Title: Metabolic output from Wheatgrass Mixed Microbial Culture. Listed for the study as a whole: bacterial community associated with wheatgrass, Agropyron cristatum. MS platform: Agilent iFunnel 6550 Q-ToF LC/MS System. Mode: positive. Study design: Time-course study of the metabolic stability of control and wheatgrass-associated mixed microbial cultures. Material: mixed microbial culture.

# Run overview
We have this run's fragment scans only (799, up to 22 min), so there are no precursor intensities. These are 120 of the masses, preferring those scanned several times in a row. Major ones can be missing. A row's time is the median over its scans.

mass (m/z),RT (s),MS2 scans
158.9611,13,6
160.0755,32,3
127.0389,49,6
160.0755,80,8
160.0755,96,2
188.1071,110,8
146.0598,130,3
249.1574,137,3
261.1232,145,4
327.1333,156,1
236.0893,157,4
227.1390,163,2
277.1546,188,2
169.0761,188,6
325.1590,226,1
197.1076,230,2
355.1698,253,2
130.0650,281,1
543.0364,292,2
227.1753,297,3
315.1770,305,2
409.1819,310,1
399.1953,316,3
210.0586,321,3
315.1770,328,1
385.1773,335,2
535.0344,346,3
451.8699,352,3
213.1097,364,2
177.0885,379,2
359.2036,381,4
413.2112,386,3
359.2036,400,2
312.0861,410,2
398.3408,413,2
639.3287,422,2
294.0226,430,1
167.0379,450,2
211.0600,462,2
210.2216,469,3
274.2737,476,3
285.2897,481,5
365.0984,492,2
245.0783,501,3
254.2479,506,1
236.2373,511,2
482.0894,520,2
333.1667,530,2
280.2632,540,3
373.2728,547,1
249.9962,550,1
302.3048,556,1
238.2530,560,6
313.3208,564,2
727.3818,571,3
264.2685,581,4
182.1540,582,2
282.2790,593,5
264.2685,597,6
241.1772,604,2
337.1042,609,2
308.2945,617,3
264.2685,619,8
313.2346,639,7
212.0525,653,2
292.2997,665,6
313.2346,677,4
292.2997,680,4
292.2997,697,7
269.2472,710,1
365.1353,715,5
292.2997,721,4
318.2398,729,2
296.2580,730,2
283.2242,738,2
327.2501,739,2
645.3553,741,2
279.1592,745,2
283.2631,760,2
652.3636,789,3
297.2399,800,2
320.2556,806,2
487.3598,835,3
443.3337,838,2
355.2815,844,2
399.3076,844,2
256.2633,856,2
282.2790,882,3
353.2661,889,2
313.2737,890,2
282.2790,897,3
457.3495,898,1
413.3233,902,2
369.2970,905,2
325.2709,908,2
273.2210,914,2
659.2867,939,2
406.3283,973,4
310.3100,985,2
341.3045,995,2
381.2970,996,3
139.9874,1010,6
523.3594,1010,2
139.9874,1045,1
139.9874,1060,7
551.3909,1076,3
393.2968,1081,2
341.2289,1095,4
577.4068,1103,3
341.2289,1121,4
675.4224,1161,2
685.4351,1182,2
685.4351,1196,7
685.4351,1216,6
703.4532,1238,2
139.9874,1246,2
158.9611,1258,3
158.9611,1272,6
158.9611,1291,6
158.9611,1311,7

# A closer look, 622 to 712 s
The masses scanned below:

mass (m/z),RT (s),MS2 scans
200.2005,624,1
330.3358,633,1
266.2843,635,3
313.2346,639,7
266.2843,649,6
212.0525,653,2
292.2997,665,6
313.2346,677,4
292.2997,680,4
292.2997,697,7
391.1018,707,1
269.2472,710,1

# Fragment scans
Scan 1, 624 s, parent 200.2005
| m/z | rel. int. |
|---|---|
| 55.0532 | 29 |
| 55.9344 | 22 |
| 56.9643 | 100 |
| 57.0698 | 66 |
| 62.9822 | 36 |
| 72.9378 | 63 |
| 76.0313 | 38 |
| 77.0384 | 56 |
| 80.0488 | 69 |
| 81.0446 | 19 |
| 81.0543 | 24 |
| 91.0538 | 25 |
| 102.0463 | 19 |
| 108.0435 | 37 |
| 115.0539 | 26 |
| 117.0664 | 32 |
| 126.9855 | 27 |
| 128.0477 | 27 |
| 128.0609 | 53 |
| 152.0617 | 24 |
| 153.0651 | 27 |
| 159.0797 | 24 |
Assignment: Fragment formulas: 57.0698 C4H9+, 55.0532 C4H7+. Tentative composition C12H26NO+. Much of the strong signal is not assigned to this ion.

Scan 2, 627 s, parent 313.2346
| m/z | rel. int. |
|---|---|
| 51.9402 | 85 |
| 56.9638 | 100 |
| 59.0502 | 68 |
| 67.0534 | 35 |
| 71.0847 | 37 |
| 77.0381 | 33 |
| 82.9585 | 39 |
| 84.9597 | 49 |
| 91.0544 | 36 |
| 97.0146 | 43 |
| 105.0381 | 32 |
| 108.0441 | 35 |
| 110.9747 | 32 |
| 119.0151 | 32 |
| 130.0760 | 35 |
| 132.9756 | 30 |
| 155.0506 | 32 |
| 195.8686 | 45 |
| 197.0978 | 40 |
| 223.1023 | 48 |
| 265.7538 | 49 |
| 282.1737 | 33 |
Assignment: By mass alone: 108.0441 C6H6NO+, 91.0544 C7H7+, 77.0381 C6H5+, 71.0847 C5H11+, 67.0534 C5H7+. Commonly read as 91.0544 (benzyl or tropylium), though other structures fit. Formula: undetermined. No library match.

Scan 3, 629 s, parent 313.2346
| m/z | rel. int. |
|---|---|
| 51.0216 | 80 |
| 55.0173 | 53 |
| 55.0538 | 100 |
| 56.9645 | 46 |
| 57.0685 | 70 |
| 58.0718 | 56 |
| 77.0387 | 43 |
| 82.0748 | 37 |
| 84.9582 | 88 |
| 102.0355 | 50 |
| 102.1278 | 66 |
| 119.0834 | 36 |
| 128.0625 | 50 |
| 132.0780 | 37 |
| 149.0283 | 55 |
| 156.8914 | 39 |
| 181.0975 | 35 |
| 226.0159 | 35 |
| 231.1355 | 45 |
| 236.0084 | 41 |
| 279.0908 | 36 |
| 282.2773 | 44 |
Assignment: By mass alone: 102.1278 C6H16N+, 77.0387 C6H5+, 55.0538 C4H7+, 55.0173 C3H3O+. Formula: undetermined. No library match.

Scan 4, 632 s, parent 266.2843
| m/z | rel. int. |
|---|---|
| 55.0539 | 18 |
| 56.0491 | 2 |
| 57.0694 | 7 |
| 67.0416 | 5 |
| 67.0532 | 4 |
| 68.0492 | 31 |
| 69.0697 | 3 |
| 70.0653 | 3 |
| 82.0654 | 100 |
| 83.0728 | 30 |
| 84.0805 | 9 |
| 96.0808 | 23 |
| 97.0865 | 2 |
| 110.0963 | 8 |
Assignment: Assigned product ions: 82.0654 C5H8N+, 68.0492 C4H6N+. Tentative composition C18H36N+. Estimated probability 0.85.

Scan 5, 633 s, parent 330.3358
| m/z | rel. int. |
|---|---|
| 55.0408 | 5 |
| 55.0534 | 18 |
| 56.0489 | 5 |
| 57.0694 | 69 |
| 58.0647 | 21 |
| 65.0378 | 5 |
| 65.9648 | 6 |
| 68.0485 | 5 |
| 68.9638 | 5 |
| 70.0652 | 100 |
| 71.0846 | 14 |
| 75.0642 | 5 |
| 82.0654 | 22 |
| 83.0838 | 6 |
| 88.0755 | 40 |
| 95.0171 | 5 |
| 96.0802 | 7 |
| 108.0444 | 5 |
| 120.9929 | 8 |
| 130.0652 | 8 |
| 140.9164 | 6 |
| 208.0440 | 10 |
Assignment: Assigned product ions: 88.0755 C4H10NO+, 70.0652 C4H8N+, 57.0694 C4H9+. C20H44NO2+; most likely C20H43NO2 as [M+H]+. No structure assigned. Estimated probability 0.84.
Structure candidates, most likely first: 2-[hexadecyl(2-hydroxyethyl)amino]ethanol, CCCCCCCCCCCCCCCCN(CCO)CCO as [M+H]+: 0.31 | ethyl stearate, CCCCCCCCCCCCCCCCCC(=O)OCC as [M+NH4]+: 0.05 | other: 0.64

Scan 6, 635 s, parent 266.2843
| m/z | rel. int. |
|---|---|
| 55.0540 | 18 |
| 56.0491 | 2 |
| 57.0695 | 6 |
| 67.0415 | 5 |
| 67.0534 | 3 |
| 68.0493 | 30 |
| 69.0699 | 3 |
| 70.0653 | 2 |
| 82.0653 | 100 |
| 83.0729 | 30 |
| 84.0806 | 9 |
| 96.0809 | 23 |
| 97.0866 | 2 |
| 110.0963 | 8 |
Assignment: Fragments: 110.0963 C7H12N+, 96.0809 C6H10N+, 84.0806 C5H10N+, 82.0653 C5H8N+, 68.0493 C4H6N+, 55.0540 C4H7+. Tentatively 5-methyl-4-tridecyl-3,4-dihydro-2H-pyrrole, CCCCCCCCCCCCCC1CCN=C1C or a related isomer (C18H35N, [M+H]+). Estimated probability 0.58.

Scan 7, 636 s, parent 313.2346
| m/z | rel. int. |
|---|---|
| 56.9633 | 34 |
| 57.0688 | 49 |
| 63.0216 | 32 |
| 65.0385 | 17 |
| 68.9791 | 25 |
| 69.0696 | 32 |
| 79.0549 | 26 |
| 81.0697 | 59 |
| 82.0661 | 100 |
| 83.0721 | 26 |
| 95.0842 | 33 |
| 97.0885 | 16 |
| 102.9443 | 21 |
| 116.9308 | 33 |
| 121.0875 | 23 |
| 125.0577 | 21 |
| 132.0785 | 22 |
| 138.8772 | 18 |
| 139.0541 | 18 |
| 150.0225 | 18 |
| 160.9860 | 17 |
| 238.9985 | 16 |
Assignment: By mass alone: 81.0697 C6H9+, 69.0696 C5H9+, 65.0385 C5H5+. Formula: undetermined. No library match.

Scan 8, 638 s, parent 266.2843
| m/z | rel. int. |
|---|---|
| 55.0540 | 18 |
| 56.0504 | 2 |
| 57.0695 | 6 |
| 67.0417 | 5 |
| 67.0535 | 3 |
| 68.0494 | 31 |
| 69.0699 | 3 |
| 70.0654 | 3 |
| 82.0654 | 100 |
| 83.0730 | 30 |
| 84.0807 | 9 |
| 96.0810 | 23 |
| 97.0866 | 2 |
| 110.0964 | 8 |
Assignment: Assigned ions: 96.0810 C6H10N+, 82.0654 C5H8N+, 68.0494 C4H6N+. Tentative composition C18H36N+. Estimated probability 0.85.

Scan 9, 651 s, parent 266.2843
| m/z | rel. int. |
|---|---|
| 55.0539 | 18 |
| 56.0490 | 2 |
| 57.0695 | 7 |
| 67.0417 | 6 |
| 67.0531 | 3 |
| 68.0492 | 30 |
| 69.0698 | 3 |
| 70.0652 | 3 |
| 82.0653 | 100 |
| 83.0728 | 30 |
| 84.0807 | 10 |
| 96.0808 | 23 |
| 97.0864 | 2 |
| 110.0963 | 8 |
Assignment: Peaks explained: 82.0653 C5H8N+, 68.0492 C4H6N+. Tentatively 5-methyl-4-tridecyl-3,4-dihydro-2H-pyrrole, CCCCCCCCCCCCCC1CCN=C1C or a related isomer (C18H35N, [M+H]+). Estimated probability 0.58.

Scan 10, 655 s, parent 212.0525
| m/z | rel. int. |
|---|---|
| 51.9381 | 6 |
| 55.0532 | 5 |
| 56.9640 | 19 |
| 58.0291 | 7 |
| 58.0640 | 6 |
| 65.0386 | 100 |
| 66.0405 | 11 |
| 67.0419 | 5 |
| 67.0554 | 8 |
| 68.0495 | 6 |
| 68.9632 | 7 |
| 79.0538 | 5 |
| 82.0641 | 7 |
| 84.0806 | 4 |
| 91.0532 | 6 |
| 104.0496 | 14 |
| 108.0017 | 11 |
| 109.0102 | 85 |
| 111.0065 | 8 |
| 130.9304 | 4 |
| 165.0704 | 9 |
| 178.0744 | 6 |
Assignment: Assigned ions: 165.0704 C13H9+, 109.0102 C6H5S+, 104.0496 C7H6N+, 91.0532 C7H7+, 65.0386 C5H5+. Likely 2-phenyl-1,3-benzothiazole, c1ccc(-c2nc3ccccc3s2)cc1 (C13H9NS, [M+H]+). Estimated probability 0.72.
Structure candidates for C13H9NS [M+H]+, most likely first: 2-phenyl-1,3-benzothiazole, c1ccc(-c2nc3ccccc3s2)cc1: 0.72 | other: 0.28

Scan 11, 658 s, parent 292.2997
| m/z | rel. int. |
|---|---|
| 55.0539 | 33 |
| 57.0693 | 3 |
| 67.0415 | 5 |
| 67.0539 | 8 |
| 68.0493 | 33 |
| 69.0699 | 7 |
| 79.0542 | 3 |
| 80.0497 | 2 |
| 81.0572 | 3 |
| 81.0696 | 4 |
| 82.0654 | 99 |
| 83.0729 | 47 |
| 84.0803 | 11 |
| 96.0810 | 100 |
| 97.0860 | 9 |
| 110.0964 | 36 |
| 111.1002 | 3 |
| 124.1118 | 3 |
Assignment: Fragments: 96.0810 C6H10N+, 82.0654 C5H8N+. C20H38N+; most likely C20H37N as [M+H]+. No structure assigned. Estimated probability 0.95.
Structure candidates for C20H37N [M+H]+, most likely first: CCCCCCC=CCCCCCCCC1CCN=C1C (in silico): 0.10 | other: 0.90

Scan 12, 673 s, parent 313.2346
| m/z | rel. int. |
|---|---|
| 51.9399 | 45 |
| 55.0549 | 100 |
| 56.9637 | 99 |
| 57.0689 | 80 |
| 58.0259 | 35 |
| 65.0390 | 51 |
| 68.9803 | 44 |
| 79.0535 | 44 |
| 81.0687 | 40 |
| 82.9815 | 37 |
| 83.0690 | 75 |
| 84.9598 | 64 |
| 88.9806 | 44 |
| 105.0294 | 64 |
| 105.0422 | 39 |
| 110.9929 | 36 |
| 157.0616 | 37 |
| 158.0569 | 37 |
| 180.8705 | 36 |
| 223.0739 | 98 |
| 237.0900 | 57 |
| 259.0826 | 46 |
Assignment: By mass alone: 79.0535 C6H7+, 65.0390 C5H5+. Formula: undetermined. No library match.

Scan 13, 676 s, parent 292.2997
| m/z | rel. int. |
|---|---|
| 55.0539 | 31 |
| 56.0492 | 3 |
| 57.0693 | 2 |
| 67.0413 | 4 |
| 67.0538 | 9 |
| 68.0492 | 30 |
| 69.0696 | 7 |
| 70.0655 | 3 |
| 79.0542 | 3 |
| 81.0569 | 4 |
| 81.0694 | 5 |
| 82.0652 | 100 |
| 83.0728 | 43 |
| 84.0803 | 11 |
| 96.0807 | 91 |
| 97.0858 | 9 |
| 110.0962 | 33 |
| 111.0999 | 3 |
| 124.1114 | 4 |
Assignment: C20H38N+; most likely C20H37N as [M+H]+. No structure assigned. Estimated probability 0.95.
Structure candidates for C20H37N [M+H]+, most likely first: CCCCCCC=CCCCCCCCC1CCN=C1C (in silico): 0.10 | other: 0.90

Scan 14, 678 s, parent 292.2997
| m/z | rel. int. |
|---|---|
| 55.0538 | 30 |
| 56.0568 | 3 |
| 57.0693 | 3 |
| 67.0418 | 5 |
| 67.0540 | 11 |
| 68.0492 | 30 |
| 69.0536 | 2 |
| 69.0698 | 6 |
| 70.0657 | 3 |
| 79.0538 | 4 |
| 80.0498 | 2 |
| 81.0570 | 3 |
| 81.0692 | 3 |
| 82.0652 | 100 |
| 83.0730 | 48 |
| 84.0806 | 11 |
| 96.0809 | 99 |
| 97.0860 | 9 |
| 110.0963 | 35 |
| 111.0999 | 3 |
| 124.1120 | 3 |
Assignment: Fragment formulas: 96.0809 C6H10N+, 82.0652 C5H8N+. C20H38N+; most likely C20H37N as [M+H]+. No structure assigned. Estimated probability 0.95.
Structure candidates for C20H37N [M+H]+, most likely first: CCCCCCC=CCCCCCCCC1CCN=C1C (in silico): 0.10 | other: 0.90

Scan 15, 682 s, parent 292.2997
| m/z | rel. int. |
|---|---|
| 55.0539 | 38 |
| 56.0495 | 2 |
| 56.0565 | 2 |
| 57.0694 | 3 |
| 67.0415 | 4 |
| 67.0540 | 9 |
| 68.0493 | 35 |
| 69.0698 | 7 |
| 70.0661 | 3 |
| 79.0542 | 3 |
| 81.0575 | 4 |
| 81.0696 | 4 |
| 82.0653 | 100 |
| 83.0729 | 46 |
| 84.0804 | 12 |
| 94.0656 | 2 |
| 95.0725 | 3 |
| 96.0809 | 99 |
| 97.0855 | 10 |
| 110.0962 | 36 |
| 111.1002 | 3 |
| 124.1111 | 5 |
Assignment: Fragment formulas: 110.0962 C7H12N+, 96.0809 C6H10N+, 84.0804 C5H10N+, 82.0653 C5H8N+, 68.0493 C4H6N+, 55.0539 C4H7+. C20H38N+; most likely C20H37N as [M+H]+. No structure assigned. Estimated probability 0.95.
Structure candidates for C20H37N [M+H]+, most likely first: CCCCCCC=CCCCCCCCC1CCN=C1C (in silico): 0.10 | other: 0.90

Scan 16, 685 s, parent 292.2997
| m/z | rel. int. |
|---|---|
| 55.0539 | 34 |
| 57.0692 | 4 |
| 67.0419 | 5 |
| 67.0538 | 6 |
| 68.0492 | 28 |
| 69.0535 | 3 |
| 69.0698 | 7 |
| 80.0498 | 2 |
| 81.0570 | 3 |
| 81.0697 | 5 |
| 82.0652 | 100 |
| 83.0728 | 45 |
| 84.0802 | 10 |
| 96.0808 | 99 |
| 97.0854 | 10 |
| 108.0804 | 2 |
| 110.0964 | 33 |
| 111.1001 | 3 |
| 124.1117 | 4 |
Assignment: Fragments: 110.0964 C7H12N+, 96.0808 C6H10N+, 82.0652 C5H8N+, 55.0539 C4H7+. C20H38N+; most likely C20H37N as [M+H]+. No structure assigned. Estimated probability 0.95.
Structure candidates for C20H37N [M+H]+, most likely first: CCCCCCC=CCCCCCCCC1CCN=C1C (in silico): 0.10 | other: 0.90

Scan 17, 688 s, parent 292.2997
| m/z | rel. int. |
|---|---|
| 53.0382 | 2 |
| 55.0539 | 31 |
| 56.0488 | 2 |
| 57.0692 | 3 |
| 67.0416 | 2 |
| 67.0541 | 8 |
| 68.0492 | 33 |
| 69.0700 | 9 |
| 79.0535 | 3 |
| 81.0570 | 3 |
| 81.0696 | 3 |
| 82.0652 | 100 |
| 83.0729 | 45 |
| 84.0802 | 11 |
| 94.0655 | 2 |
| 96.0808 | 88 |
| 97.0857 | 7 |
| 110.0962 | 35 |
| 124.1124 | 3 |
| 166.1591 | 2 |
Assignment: Assigned product ions: 110.0962 C7H12N+, 96.0808 C6H10N+, 82.0652 C5H8N+, 68.0492 C4H6N+. C20H38N+; most likely C20H37N as [M+H]+. No structure assigned. Estimated probability 0.95.
Structure candidates for C20H37N [M+H]+, most likely first: CCCCCCC=CCCCCCCCC1CCN=C1C (in silico): 0.10 | other: 0.90

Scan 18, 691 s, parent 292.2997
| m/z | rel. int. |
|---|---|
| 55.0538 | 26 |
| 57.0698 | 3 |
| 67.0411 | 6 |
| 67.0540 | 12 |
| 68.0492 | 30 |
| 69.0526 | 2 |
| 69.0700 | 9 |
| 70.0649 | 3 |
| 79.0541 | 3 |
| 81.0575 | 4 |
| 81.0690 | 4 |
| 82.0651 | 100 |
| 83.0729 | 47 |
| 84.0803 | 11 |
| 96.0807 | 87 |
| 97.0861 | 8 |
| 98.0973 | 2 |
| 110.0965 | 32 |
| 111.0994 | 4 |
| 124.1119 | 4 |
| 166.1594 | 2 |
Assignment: Peaks explained: 110.0965 C7H12N+, 96.0807 C6H10N+, 82.0651 C5H8N+. C20H38N+; most likely C20H37N as [M+H]+. No structure assigned. Estimated probability 0.95.
Structure candidates for C20H37N [M+H]+, most likely first: CCCCCCC=CCCCCCCCC1CCN=C1C (in silico): 0.10 | other: 0.90

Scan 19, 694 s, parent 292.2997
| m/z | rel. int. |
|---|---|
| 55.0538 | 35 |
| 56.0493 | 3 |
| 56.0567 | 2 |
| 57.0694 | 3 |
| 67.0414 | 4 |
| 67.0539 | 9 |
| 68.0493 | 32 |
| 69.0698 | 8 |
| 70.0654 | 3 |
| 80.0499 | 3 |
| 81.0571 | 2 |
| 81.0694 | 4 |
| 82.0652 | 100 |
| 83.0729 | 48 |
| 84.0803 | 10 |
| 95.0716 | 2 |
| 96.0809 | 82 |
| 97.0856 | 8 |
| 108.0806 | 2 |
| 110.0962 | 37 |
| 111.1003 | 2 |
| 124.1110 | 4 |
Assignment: Fragment formulas: 110.0962 C7H12N+, 96.0809 C6H10N+, 82.0652 C5H8N+. C20H38N+; most likely C20H37N as [M+H]+. No structure assigned. Estimated probability 0.95.
Structure candidates for C20H37N [M+H]+, most likely first: CCCCCCC=CCCCCCCCC1CCN=C1C (in silico): 0.10 | other: 0.90

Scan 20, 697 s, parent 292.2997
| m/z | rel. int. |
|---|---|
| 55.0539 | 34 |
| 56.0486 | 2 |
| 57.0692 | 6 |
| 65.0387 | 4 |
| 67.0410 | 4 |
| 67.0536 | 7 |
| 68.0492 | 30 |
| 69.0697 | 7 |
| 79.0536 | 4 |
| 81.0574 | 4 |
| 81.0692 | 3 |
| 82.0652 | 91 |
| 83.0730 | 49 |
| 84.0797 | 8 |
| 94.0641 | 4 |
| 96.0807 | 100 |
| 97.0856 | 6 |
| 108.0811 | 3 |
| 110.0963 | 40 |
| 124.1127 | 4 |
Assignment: Peaks explained: 110.0963 C7H12N+, 96.0807 C6H10N+, 82.0652 C5H8N+, 55.0539 C4H7+. C20H38N+; most likely C20H37N as [M+H]+. No structure assigned. Estimated probability 0.95.
Structure candidates for C20H37N [M+H]+, most likely first: CCCCCCC=CCCCCCCCC1CCN=C1C (in silico): 0.10 | other: 0.90

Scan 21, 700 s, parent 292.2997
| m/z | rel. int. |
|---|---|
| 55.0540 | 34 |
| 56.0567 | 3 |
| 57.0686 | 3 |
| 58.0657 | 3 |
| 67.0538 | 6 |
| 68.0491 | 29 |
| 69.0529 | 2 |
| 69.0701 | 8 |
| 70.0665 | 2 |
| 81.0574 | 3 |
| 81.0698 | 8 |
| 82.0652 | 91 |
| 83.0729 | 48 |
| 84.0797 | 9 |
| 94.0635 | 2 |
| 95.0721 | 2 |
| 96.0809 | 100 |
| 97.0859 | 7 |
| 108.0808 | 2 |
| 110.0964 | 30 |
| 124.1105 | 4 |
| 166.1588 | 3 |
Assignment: Fragment formulas: 110.0964 C7H12N+, 96.0809 C6H10N+, 84.0797 C5H10N+, 82.0652 C5H8N+, 68.0491 C4H6N+, 55.0540 C4H7+. C20H38N+; most likely C20H37N as [M+H]+. No structure assigned. Estimated probability 0.95.
Structure candidates for C20H37N [M+H]+, most likely first: CCCCCCC=CCCCCCCCC1CCN=C1C (in silico): 0.10 | other: 0.90

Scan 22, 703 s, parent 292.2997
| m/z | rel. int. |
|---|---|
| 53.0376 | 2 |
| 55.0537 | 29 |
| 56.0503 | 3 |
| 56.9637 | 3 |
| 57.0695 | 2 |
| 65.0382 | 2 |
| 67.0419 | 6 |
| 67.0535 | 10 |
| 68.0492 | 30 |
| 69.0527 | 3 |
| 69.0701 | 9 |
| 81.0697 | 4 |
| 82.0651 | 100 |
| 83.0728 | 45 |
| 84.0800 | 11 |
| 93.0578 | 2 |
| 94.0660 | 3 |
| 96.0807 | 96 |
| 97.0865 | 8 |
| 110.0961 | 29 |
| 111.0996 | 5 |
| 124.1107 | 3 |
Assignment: Assigned ions: 96.0807 C6H10N+, 82.0651 C5H8N+, 68.0492 C4H6N+. C20H38N+; most likely C20H37N as [M+H]+. No structure assigned. Estimated probability 0.95.
Structure candidates for C20H37N [M+H]+, most likely first: CCCCCCC=CCCCCCCCC1CCN=C1C (in silico): 0.10 | other: 0.90

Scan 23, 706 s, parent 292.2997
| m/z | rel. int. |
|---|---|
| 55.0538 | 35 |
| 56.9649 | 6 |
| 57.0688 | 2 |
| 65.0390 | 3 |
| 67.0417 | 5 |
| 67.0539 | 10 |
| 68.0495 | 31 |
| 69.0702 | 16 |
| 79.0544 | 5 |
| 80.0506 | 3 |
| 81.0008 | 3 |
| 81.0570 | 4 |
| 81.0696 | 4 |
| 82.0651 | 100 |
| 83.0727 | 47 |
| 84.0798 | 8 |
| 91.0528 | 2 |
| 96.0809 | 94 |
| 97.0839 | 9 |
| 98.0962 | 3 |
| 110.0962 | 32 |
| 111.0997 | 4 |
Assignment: Peaks explained: 96.0809 C6H10N+, 82.0651 C5H8N+, 55.0538 C4H7+. C20H38N+; most likely C20H37N as [M+H]+. No structure assigned. Estimated probability 0.95.
Structure candidates for C20H37N [M+H]+, most likely first: CCCCCCC=CCCCCCCCC1CCN=C1C (in silico): 0.10 | other: 0.90

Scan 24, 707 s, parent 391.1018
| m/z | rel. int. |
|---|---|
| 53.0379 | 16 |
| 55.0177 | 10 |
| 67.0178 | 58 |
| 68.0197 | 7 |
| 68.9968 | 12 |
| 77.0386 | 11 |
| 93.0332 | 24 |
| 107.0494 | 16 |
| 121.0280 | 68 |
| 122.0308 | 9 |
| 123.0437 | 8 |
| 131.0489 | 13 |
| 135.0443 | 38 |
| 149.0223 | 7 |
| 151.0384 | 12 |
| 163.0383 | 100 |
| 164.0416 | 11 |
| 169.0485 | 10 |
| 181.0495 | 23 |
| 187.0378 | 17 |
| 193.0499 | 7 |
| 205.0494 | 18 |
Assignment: C19H19O9+; most likely C19H18O9 as [M+H]+. No structure assigned. Estimated probability 0.71.

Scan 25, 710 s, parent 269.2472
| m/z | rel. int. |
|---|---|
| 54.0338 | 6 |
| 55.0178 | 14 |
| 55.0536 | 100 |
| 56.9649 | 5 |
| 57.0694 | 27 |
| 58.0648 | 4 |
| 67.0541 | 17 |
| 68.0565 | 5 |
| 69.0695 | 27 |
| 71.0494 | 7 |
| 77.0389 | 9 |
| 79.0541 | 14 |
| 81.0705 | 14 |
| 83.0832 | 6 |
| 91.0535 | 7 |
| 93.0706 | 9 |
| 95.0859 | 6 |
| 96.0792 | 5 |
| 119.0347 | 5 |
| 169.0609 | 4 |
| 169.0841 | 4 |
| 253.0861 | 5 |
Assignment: C17H33O2+; most likely C17H32O2 as [M+H]+. No structure assigned. Estimated probability 0.71.

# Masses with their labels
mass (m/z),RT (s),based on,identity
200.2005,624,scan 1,tentatively C12H26NO+ (the spectrum may be mixed)
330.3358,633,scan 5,probably C20H43NO2 [M+H]+
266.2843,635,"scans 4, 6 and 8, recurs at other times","tentatively 5-methyl-4-tridecyl-3,4-dihydro-2H-pyrrole or an isomer, C18H35N [M+H]+ (perhaps background, or a peak's tail)"
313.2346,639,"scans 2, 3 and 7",not assigned
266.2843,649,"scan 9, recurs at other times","tentatively 5-methyl-4-tridecyl-3,4-dihydro-2H-pyrrole or an isomer, C18H35N [M+H]+ (perhaps background, or a peak's tail)"
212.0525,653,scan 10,"likely 2-phenyl-1,3-benzothiazole, C13H9NS [M+H]+, usually a lab contaminant"
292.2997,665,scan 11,probably C20H37N [M+H]+
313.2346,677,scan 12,not assigned
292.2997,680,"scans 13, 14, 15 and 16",probably C20H37N [M+H]+
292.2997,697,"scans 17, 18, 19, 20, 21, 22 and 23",probably C20H37N [M+H]+
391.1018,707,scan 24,probably C19H18O9 [M+H]+
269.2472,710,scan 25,probably C17H32O2 [M+H]+